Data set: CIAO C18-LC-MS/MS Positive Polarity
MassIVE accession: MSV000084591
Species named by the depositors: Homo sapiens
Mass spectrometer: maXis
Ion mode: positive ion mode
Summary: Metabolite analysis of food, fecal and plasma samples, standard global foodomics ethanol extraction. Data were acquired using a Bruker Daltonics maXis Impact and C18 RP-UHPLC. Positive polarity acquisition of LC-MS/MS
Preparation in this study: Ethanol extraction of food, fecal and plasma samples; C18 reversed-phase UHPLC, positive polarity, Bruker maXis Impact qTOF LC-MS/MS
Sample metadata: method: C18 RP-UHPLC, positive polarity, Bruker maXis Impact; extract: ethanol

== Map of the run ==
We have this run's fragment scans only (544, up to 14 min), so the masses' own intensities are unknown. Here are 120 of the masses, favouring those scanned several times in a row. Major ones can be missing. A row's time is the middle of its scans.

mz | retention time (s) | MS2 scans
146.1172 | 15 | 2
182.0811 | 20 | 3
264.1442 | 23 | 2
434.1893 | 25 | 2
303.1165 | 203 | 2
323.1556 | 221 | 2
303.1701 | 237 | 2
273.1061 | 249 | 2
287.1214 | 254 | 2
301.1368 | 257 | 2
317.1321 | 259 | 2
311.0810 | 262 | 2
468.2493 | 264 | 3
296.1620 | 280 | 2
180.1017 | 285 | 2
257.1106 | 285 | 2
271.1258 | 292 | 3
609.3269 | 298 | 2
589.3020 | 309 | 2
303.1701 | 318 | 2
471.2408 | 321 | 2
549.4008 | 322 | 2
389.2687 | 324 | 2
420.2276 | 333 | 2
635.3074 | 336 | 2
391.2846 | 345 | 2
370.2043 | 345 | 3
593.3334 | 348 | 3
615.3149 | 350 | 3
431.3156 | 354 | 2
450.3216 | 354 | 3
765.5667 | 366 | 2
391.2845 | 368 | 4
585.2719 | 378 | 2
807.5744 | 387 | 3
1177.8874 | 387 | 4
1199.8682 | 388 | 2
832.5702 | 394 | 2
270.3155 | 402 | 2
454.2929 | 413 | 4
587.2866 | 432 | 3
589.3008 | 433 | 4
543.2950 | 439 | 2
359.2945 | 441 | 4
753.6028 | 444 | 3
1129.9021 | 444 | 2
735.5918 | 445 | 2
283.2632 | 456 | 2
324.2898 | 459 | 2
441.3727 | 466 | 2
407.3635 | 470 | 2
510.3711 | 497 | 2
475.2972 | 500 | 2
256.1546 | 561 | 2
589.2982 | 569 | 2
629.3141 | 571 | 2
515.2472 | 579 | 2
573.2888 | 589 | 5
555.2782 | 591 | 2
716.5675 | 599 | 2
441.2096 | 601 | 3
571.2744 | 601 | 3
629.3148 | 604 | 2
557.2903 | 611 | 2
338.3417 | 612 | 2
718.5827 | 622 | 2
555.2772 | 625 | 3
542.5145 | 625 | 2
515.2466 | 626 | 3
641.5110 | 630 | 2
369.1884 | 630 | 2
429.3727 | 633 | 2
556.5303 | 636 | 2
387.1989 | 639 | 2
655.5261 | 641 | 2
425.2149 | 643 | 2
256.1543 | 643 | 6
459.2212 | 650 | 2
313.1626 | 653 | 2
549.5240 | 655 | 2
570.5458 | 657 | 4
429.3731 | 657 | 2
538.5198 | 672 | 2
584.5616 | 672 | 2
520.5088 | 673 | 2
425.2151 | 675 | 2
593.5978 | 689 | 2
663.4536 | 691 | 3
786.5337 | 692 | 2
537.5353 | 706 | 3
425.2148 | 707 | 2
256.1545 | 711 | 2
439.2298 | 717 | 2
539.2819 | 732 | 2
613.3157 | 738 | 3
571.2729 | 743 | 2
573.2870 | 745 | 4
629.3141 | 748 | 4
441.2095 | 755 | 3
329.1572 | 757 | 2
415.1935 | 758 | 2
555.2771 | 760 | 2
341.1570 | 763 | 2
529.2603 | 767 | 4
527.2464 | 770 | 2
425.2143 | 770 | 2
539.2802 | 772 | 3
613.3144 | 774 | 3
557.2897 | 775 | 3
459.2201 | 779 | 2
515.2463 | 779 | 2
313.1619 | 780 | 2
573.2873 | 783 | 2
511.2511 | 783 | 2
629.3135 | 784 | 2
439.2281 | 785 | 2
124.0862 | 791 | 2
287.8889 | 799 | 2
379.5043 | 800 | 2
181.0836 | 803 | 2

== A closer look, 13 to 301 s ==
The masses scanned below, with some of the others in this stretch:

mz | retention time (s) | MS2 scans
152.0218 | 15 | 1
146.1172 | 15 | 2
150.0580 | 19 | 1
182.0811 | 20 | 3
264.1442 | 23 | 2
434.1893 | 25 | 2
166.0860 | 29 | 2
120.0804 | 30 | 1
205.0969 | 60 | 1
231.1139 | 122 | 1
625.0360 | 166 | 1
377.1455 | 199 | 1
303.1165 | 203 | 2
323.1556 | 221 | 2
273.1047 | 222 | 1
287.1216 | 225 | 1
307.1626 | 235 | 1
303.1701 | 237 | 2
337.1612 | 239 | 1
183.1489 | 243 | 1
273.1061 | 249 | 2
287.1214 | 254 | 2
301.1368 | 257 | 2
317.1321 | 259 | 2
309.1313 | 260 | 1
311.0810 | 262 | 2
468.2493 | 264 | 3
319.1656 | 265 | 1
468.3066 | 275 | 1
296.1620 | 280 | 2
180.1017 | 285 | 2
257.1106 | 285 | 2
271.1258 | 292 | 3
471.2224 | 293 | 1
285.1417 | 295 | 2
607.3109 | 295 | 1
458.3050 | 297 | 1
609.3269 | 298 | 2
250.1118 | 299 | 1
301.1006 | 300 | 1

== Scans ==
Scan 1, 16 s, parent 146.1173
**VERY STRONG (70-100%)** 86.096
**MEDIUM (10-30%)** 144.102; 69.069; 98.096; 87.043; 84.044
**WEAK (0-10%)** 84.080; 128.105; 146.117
The ion is C7H16NO2+. (p = 0.99).
Peaks:
- 69.069 = C5H9+
- 84.044 = C4H6NO+
- 84.080 = C5H10N+
- 86.096 = C5H12N+
- 87.043 = C4H7O2+
- 98.096 = C6H12N+
- 146.117 = C7H16NO2+ precursor

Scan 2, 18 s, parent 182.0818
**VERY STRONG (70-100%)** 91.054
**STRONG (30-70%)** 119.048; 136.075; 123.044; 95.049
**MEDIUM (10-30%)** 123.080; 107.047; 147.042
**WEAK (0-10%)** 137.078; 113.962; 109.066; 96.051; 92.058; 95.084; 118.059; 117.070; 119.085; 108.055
[M+H]+ of C9H11NO3, probably Tyrosine, NC(Cc1ccc(O)cc1)C(=O)O. (p = 0.87). Likely class: Carboxylic acids and derivatives.
Peaks:
- 91.054 = C7H7+ benzyl/tropylium
- 95.049 = C6H7O+ (*c1ccc(O)cc1)
- 119.048 = C8H7O+
- 136.075 = C8H10NO+ tyrosine immonium
Structure candidates for C9H11NO3 [M+H]+, most likely first:
- Tyrosine, NC(Cc1ccc(O)cc1)C(=O)O (87%)
- none of these (13%)

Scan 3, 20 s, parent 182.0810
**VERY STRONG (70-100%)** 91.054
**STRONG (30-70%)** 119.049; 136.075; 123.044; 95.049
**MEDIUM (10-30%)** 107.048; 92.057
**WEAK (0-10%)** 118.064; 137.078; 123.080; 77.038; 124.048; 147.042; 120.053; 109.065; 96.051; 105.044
C9H11NO3, seen as [M+H]+. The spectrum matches Tyrosine, NC(Cc1ccc(O)cc1)C(=O)O (MSI level 2). (Carboxylic acids and derivatives).
Peaks:
- 77.038 = C6H5+ phenyl
- 91.054 = C7H7+ benzyl/tropylium
- 95.049 = C6H7O+ (*c1ccc(O)cc1)
- 107.048 = C7H7O+ hydroxybenzyl
- 109.065 = C7H9O+ (*Cc1ccc(O)cc1)
- 118.064 = C8H8N+
- 119.049 = C8H7O+
- 136.075 = C8H10NO+ tyrosine immonium

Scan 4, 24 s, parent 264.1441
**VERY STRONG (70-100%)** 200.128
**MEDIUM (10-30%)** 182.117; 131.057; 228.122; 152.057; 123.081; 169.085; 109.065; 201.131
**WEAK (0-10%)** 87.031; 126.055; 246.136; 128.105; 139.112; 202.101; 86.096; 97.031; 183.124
Ion C11H22NO6+, likely [M+H]+ of C11H21NO6; structure open. (p = 0.93). Likely class: Carboxylic acids and derivatives.
Peaks:
- 86.096 = C5H12N+
- 109.065 = C7H9O+
- 126.055 = C6H8NO2+
- 139.112 = C9H15O+
- 169.085 = C9H13O3+
- 182.117 = C10H16NO2+
- 200.128 = C10H18NO3+
- 228.122 = C11H18NO4+
Structure candidates for C11H21NO6 [M+H]+, most likely first:
- CC(C)CC(NCC(=O)C(O)C(O)CO)C(=O)O (19%)
- CC(C)CC(NCC1(O)OCC(O)C1O)C(=O)O (in silico) (16%)
- none of these (65%)

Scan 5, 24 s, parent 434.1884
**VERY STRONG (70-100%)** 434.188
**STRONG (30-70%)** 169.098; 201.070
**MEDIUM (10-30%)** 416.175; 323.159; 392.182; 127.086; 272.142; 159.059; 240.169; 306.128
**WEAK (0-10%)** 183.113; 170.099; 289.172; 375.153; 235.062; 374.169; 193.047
Ion C17H32N5O4S2+, likely [M+H]+ of C17H31N5O4S2; structure open. This scan alone may not settle the call. (p = 0.79).
Peaks:
- 127.086 = C6H11N2O+
- 159.059 = C6H11N2OS+
- 183.113 = C9H15N2O2+
- 193.047 = C6H13N2OS2+
- 240.169 = C12H22N3O2+
- 272.142 = C12H22N3O2S+
- 434.188 = C17H32N5O4S2+ precursor

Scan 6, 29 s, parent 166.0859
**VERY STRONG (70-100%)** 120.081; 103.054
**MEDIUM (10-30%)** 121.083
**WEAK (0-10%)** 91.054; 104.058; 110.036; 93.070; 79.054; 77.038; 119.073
Neutral formula C9H11NO2 ([M+H]+); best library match Phenylalanine, SMILES NC(Cc1ccccc1)C(=O)O. A positional isomer or stereoisomer could give the same spectrum. Belongs to Organic acids and derivatives > Carboxylic acids and derivatives.
Peaks:
- 79.054 = C6H7+ (*c1ccccc1)
- 91.054 = C7H7+ benzyl/tropylium
- 93.070 = C7H9+ (*Cc1ccccc1)
- 103.054 = C8H7+
- 120.081 = C8H10N+ phenylalanine immonium

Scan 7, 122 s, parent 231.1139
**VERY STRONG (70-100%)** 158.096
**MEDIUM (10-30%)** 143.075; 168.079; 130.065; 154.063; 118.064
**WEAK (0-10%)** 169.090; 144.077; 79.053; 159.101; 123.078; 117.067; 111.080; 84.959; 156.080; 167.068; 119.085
[M+H]+ of C13H14N2O2; best candidate, uncertain: Tetrahydroharman-3-carboxylic acid, CC1NC(C(=O)O)Cc2c1[nH]c1ccccc21. (p = 0.58). Likely class: Harmala alkaloids.
Peaks:
- 111.080 = C7H11O+
- 118.064 = C8H8N+
- 119.085 = C9H11+
- 130.065 = C9H8N+
- 156.080 = C11H10N+
- 158.096 = C11H12N+
Structure candidates for C13H14N2O2 [M+H]+, most likely first:
- Tetrahydroharman-3-carboxylic acid, CC1NC(C(=O)O)Cc2c1[nH]c1ccccc21 (58%)
- none of these (42%)

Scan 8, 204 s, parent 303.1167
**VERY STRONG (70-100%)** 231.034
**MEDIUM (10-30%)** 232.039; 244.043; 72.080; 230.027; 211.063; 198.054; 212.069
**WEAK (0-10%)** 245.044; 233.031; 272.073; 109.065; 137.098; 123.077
Losses from the precursor: C3H9N to 244.043. Low-mass fragments fit 72.080 C4H10N+. Ranked ion formulas (unconfirmed): C16H19N2O2S+, score 0.14.

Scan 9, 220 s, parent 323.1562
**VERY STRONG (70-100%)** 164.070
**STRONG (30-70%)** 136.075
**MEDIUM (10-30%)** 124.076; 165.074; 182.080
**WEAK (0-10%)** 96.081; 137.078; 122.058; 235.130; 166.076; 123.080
Low-mass fragments fit 124.076 C7H10NO+, 96.081 C6H10N+. Ranked ion formulas (unconfirmed): C11H23N4O7+, score 0.10.

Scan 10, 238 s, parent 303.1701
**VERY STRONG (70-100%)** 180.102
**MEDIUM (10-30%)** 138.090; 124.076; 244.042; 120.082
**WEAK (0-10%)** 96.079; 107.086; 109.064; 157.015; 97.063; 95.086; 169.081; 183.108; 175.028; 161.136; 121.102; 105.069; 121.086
Ion C17H23N2O3+, likely [M+H]+ of C17H22N2O3; structure open. (p = 0.76).
Peaks:
- 95.086 = C7H11+
- 105.069 = C8H9+
- 109.064 = C7H9O+
- 124.076 = C7H10NO+
- 180.102 = C10H14NO2+

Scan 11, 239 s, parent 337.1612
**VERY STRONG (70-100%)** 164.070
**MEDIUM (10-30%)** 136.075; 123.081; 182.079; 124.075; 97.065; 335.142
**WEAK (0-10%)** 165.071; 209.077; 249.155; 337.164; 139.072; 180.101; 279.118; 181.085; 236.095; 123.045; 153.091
Low-mass fragments fit 153.091 C9H13O2+, 136.075 C8H10NO+, 124.075 C7H10NO+, 97.065 C6H9O+. Ranked ion formulas (unconfirmed): C13H25N2O8+, score 0.08.

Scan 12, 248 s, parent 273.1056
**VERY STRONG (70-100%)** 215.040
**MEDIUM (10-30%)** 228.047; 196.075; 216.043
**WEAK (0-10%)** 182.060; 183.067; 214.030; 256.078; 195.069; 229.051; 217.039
Best ion formula, uncertain: C15H17N2OS+. (p = 0.67). Likely class: Benzothiazines.
Peaks:
- 182.060 = C12H8NO+
- 196.075 = C13H10NO+
- 215.040 = C12H9NOS+•
- 228.047 = C13H10NOS+

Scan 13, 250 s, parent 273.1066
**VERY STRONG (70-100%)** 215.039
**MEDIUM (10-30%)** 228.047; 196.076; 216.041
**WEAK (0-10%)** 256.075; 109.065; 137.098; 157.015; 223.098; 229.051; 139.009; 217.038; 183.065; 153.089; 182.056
Best ion formula, uncertain: C15H17N2OS+. (p = 0.67). Likely class: Benzothiazines.
Peaks:
- 109.065 = C7H9O+
- 196.076 = C13H10NO+
- 215.039 = C12H9NOS+•
- 228.047 = C13H10NOS+

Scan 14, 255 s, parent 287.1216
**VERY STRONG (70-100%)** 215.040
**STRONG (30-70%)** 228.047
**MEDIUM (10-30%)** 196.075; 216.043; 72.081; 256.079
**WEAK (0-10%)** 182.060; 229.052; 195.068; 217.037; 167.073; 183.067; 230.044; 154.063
[M+H]+ of C16H18N2OS; a weak lead is 10-[3-(methylamino)propyl]phenothiazin-3-ol, CNCCCN1c2ccccc2Sc2cc(O)ccc21 or something close to it. (p = 0.50). Likely class: Benzothiazines.
Peaks:
- 72.081 = C4H10N+
- 182.060 = C12H8NO+
- 196.075 = C13H10NO+
- 215.040 = C12H9NOS+•
- 228.047 = C13H10NOS+
- 256.079 = C15H14NOS+
Structure candidates for C16H18N2OS [M+H]+, most likely first:
- 10-[3-(methylamino)propyl]phenothiazin-3-ol, CNCCCN1c2ccccc2Sc2cc(O)ccc21 (18%)
- none of these (82%)

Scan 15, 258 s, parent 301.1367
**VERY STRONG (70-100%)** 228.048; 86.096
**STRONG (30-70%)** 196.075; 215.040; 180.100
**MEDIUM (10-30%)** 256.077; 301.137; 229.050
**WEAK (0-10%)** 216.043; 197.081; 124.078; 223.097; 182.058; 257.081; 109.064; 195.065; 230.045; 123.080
Ion C17H21N2OS+, likely [M+H]+ of C17H20N2OS; structure open. (p = 0.98). Likely class: Benzothiazines.
Peaks:
- 86.096 = C5H12N+
- 109.064 = C7H9O+
- 196.075 = C13H10NO+
- 215.040 = C12H9NOS+•
- 228.048 = C13H10NOS+
- 301.137 = C17H21N2OS+ precursor
Structure candidates for C17H20N2OS [M+H]+, most likely first:
- 10-[3-(dimethylamino)propyl]phenothiazin-3-ol, CN(C)CCCN1c2ccccc2Sc2cc(O)ccc21 (21%)
- 10-[3-(dimethylamino)propyl]phenothiazin-2-ol, CN(C)CCCN1c2ccccc2Sc2ccc(O)cc21 (6%)
- none of these (73%)

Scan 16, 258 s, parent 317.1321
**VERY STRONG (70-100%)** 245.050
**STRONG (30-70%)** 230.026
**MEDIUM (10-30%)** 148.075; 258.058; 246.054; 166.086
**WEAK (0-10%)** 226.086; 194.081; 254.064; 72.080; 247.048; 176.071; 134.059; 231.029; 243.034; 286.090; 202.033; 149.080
Ion C17H21N2O2S+, likely [M+H]+ of C17H20N2O2S; structure open. (p = 0.93). Likely class: Benzothiazines.
Peaks:
- 72.080 = C4H10N+
- 134.059 = C8H8NO+
- 148.075 = C9H10NO+
- 166.086 = C9H12NO2+
- 226.086 = C14H12NO2+
- 230.026 = C12H8NO2S+
- 245.050 = C13H11NO2S+•
- 254.064 = C15H12NOS+
- 258.058 = C14H12NO2S+
- 286.090 = C16H16NO2S+
Structure candidates for C17H20N2O2S [M+H]+, most likely first:
- CNCCCN1c2ccc(O)cc2Sc2ccc(OC)cc21 (in silico) (7%)
- CNCCCN1c2ccccc2Sc2cc(O)c(OC)cc21 (in silico) (5%)
- none of these (88%)

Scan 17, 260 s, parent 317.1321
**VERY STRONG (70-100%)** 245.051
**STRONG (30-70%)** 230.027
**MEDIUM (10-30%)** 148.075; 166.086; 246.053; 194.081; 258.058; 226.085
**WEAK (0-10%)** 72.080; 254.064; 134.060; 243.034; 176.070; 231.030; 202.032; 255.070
Ion C17H21N2O2S+, likely [M+H]+ of C17H20N2O2S; structure open. (p = 0.92). Likely class: Benzothiazines.
Peaks:
- 72.080 = C4H10N+
- 134.060 = C8H8NO+
- 148.075 = C9H10NO+
- 166.086 = C9H12NO2+
- 176.070 = C10H10NO2+
- 202.032 = C11H8NOS+
- 230.027 = C12H8NO2S+
- 245.051 = C13H11NO2S+•
- 254.064 = C15H12NOS+
- 258.058 = C14H12NO2S+
Structure candidates for C17H20N2O2S [M+H]+, most likely first:
- CNCCCN1c2ccc(O)cc2Sc2ccc(OC)cc21 (in silico) (7%)
- CNCCCN1c2ccccc2Sc2cc(O)c(OC)cc21 (in silico) (5%)
- none of these (88%)

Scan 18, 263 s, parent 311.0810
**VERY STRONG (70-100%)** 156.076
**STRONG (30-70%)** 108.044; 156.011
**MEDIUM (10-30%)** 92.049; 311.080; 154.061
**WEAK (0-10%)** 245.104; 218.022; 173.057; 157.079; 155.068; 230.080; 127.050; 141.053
[M+H]+ of C12H14N4O4S, probably Sulfadimethoxine, COc1cc(NS(=O)(=O)c2ccc(N)cc2)nc(OC)n1. (p = 0.79). Likely class: Benzene and substituted derivatives.
Peaks:
- 92.049 = C6H6N+ (*c1ccc(N)cc1)
- 108.044 = C6H6NO+
- 127.050 = C5H7N2O2+
- 154.061 = C6H8N3O2+ (*Nc1cc(OC)nc(OC)n1)
- 156.011 = C6H6NO2S+ (*S(=O)(=O)c1ccc(N)cc1)
- 156.076 = C6H10N3O2+ (*Nc1cc(OC)nc(OC)n1)
- 218.022 = C6H8N3O4S+ (*S(=O)(=O)Nc1cc(OC)nc(OC)n1)
- 245.104 = C12H13N4O2+
- 311.080 = C12H15N4O4S+ precursor
Structure candidates for C12H14N4O4S [M+H]+, most likely first:
- Sulfadimethoxine, COc1cc(NS(=O)(=O)c2ccc(N)cc2)nc(OC)n1 (79%)
- sulphamoprine, COc1cc(OC)nc(NS(=O)(=O)c2ccc(N)cc2)n1 (9%)
- Sulfadoxine, COc1ncnc(NS(=O)(=O)c2ccc(N)cc2)c1OC (5%)
- none of these (7%)

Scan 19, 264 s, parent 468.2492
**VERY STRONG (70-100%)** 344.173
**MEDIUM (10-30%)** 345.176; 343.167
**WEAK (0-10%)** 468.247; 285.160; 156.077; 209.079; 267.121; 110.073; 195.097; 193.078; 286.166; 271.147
Best ion formula, uncertain: C26H34N3O5+. May be an in-source fragment. (p = 0.83).
Peaks:
- 156.077 = C6H10N3O2+
- 285.160 = C17H21N2O2+
- 344.173 = C19H24N2O4+•
- 468.247 = C26H34N3O5+ precursor

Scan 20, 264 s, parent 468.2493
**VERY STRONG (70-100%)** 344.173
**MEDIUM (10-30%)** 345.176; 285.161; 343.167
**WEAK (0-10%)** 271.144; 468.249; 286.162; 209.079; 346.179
The ion is C26H34N3O5+. May be an in-source fragment. (p = 0.92).
Peaks:
- 271.144 = C16H19N2O2+
- 344.173 = C19H24N2O4+•
- 468.249 = C26H34N3O5+ precursor

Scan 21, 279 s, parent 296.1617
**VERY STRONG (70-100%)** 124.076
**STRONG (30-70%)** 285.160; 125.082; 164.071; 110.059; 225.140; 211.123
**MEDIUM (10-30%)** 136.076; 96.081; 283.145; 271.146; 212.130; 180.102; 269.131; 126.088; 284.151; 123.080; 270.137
Low-mass fragments fit 96.081 C6H10N+.

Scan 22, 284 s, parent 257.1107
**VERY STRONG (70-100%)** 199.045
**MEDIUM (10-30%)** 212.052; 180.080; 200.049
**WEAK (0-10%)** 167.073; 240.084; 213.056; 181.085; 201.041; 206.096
[M+H]+ of C15H16N2S; best candidate, uncertain: Dinorpromazine, NCCCN1c2ccccc2Sc2ccccc21. (p = 0.62). Likely class: Benzothiazines.
Peaks:
- 180.080 = C13H10N+
- 199.045 = C12H9NS+•
- 212.052 = C13H10NS+
- 240.084 = C15H14NS+
Structure candidates, most likely first:
- Dinorpromazine, NCCCN1c2ccccc2Sc2ccccc21 as [M+H]+ (62%)
- 10-prop-2-enylphenothiazine, C=CCN1c2ccccc2Sc2ccccc21 as [M+NH4]+ (4%)
- none of these (34%)

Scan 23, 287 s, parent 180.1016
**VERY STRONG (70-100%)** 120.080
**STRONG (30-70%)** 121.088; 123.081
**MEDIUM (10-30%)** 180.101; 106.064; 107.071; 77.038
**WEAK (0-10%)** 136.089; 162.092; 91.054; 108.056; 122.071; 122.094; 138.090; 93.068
Best ion formula, uncertain: C10H14NO2+. The call may need more than this one scan. (p = 0.83).
Peaks:
- 77.038 = C6H5+
- 91.054 = C7H7+
- 106.064 = C7H8N+
- 120.080 = C8H10N+
- 162.092 = C10H12NO+
- 180.101 = C10H14NO2+ precursor

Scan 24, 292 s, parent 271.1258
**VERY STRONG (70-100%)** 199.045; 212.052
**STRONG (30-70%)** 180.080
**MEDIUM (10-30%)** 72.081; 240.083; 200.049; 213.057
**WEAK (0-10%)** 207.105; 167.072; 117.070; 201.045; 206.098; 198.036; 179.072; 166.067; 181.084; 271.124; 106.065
[M+H]+ of C16H18N2S; best candidate, uncertain: N-Desmethylpromazine, CNCCCN1c2ccccc2Sc2ccccc21. (p = 0.60). Likely class: Benzothiazines.
Peaks:
- 72.081 = C4H10N+
- 117.070 = C9H9+
- 180.080 = C13H10N+
- 198.036 = C12H8NS+
- 199.045 = C12H9NS+•
- 212.052 = C13H10NS+
- 240.083 = C15H14NS+
- 271.124 = C16H19N2S+ precursor
Structure candidates for C16H18N2S [M+H]+, most likely first:
- N-Desmethylpromazine, CNCCCN1c2ccccc2Sc2ccccc21 (60%)
- none of these (40%)

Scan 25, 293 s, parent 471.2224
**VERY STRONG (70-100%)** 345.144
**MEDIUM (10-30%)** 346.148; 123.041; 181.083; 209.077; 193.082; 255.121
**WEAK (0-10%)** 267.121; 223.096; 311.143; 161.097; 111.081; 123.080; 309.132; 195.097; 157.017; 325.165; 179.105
Low-mass fragments fit 111.081 C7H11O+.

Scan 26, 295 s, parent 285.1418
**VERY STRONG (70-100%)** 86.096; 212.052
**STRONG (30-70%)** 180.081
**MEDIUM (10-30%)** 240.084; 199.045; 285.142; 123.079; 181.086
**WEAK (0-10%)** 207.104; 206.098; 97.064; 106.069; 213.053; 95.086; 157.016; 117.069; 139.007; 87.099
[M+H]+ of C17H20N2S; best candidate, uncertain: promazine, CN(C)CCCN1c2ccccc2Sc2ccccc21. (p = 0.59). Likely class: Benzothiazines.
Peaks:
- 86.096 = C5H12N+
- 95.086 = C7H11+
- 106.069 = C4H12NS+
- 117.069 = C9H9+
- 180.081 = C13H10N+
- 199.045 = C12H9NS+•
- 212.052 = C13H10NS+
- 240.084 = C15H14NS+
- 285.142 = C17H21N2S+ precursor
Structure candidates for C17H20N2S [M+H]+, most likely first:
- promazine, CN(C)CCCN1c2ccccc2Sc2ccccc21 (59%)
- none of these (41%)

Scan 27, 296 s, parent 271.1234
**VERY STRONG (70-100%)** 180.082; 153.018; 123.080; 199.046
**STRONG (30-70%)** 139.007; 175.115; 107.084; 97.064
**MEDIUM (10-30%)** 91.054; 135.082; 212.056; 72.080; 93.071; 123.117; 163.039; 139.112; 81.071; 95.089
Low-mass fragments fit 91.054 C7H7+, 72.080 C4H10N+.

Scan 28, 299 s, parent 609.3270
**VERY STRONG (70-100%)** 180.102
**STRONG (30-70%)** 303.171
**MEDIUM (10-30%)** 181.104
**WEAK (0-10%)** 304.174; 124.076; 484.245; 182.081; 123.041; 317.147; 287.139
Ion C33H45N4O7+, likely [M+H]+ of C33H44N4O7; structure open. (p = 0.84). Likely class: Tetrapyrroles and derivatives.
Peaks:
- 180.102 = C10H14NO2+
- 182.081 = C9H12NO3+
- 303.171 = C17H23N2O3+

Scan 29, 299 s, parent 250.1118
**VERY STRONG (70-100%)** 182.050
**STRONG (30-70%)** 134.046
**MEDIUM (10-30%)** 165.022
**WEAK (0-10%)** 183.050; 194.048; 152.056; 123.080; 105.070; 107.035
Ion C11H16N5S+, likely [M+H]+ of C11H15N5S; structure open. (p = 0.98). Likely class: Imidazopyrimidines.
Peaks:
- 105.070 = C8H9+
- 107.035 = C4H3N4+
- 134.046 = C5H4N5+
- 165.022 = C6H5N4S+
- 182.050 = C6H8N5S+
Structure candidates for C11H15N5S [M+H]+, most likely first:
- N-(3-methylbut-2-enyl)-2-methylsulfanyl-7H-purin-6-amine, CSc1nc(NCC=C(C)C)c2[nH]cnc2n1 (34%)
- none of these (66%)

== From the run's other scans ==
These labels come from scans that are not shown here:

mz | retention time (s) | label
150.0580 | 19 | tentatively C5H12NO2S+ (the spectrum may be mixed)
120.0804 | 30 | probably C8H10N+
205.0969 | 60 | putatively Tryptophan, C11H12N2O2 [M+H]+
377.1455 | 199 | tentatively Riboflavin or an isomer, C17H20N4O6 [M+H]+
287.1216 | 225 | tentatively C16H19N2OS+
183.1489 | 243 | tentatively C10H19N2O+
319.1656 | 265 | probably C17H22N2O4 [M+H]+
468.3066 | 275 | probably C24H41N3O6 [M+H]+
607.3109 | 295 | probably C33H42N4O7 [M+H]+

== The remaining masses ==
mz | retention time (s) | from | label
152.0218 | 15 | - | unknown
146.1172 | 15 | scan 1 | C7H16NO2+
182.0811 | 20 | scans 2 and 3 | likely Tyrosine, C9H11NO3 [M+H]+
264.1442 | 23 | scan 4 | probably C11H21NO6 [M+H]+
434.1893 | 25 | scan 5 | probably C17H31N5O4S2 [M+H]+
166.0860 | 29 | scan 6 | putatively Phenylalanine, C9H11NO2 [M+H]+
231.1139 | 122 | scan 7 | tentatively Tetrahydroharman-3-carboxylic acid, C13H14N2O2 [M+H]+
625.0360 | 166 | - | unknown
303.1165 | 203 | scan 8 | unknown
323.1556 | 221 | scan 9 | unknown
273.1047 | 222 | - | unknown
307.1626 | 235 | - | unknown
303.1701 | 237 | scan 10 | probably C17H22N2O3 [M+H]+
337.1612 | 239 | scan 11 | unknown
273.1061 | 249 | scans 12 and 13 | tentatively C15H17N2OS+
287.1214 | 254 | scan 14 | tentatively 10-[3-(methylamino)propyl]phenothiazin-3-ol or an isomer, C16H18N2OS [M+H]+
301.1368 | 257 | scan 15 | probably C17H20N2OS [M+H]+
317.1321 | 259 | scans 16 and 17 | probably C17H20N2O2S [M+H]+
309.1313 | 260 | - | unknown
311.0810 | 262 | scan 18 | likely Sulfadimethoxine, C12H14N4O4S [M+H]+, often an added standard
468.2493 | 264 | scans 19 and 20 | tentatively C26H34N3O5+
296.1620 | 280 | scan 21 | unknown
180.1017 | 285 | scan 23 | tentatively C10H14NO2+
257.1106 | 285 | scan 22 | tentatively Dinorpromazine, C15H16N2S [M+H]+
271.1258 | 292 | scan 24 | tentatively N-Desmethylpromazine, C16H18N2S [M+H]+
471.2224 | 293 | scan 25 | unknown
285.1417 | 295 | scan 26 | tentatively promazine, C17H20N2S [M+H]+
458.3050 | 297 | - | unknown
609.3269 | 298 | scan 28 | probably C33H44N4O7 [M+H]+
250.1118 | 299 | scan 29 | probably C11H15N5S [M+H]+
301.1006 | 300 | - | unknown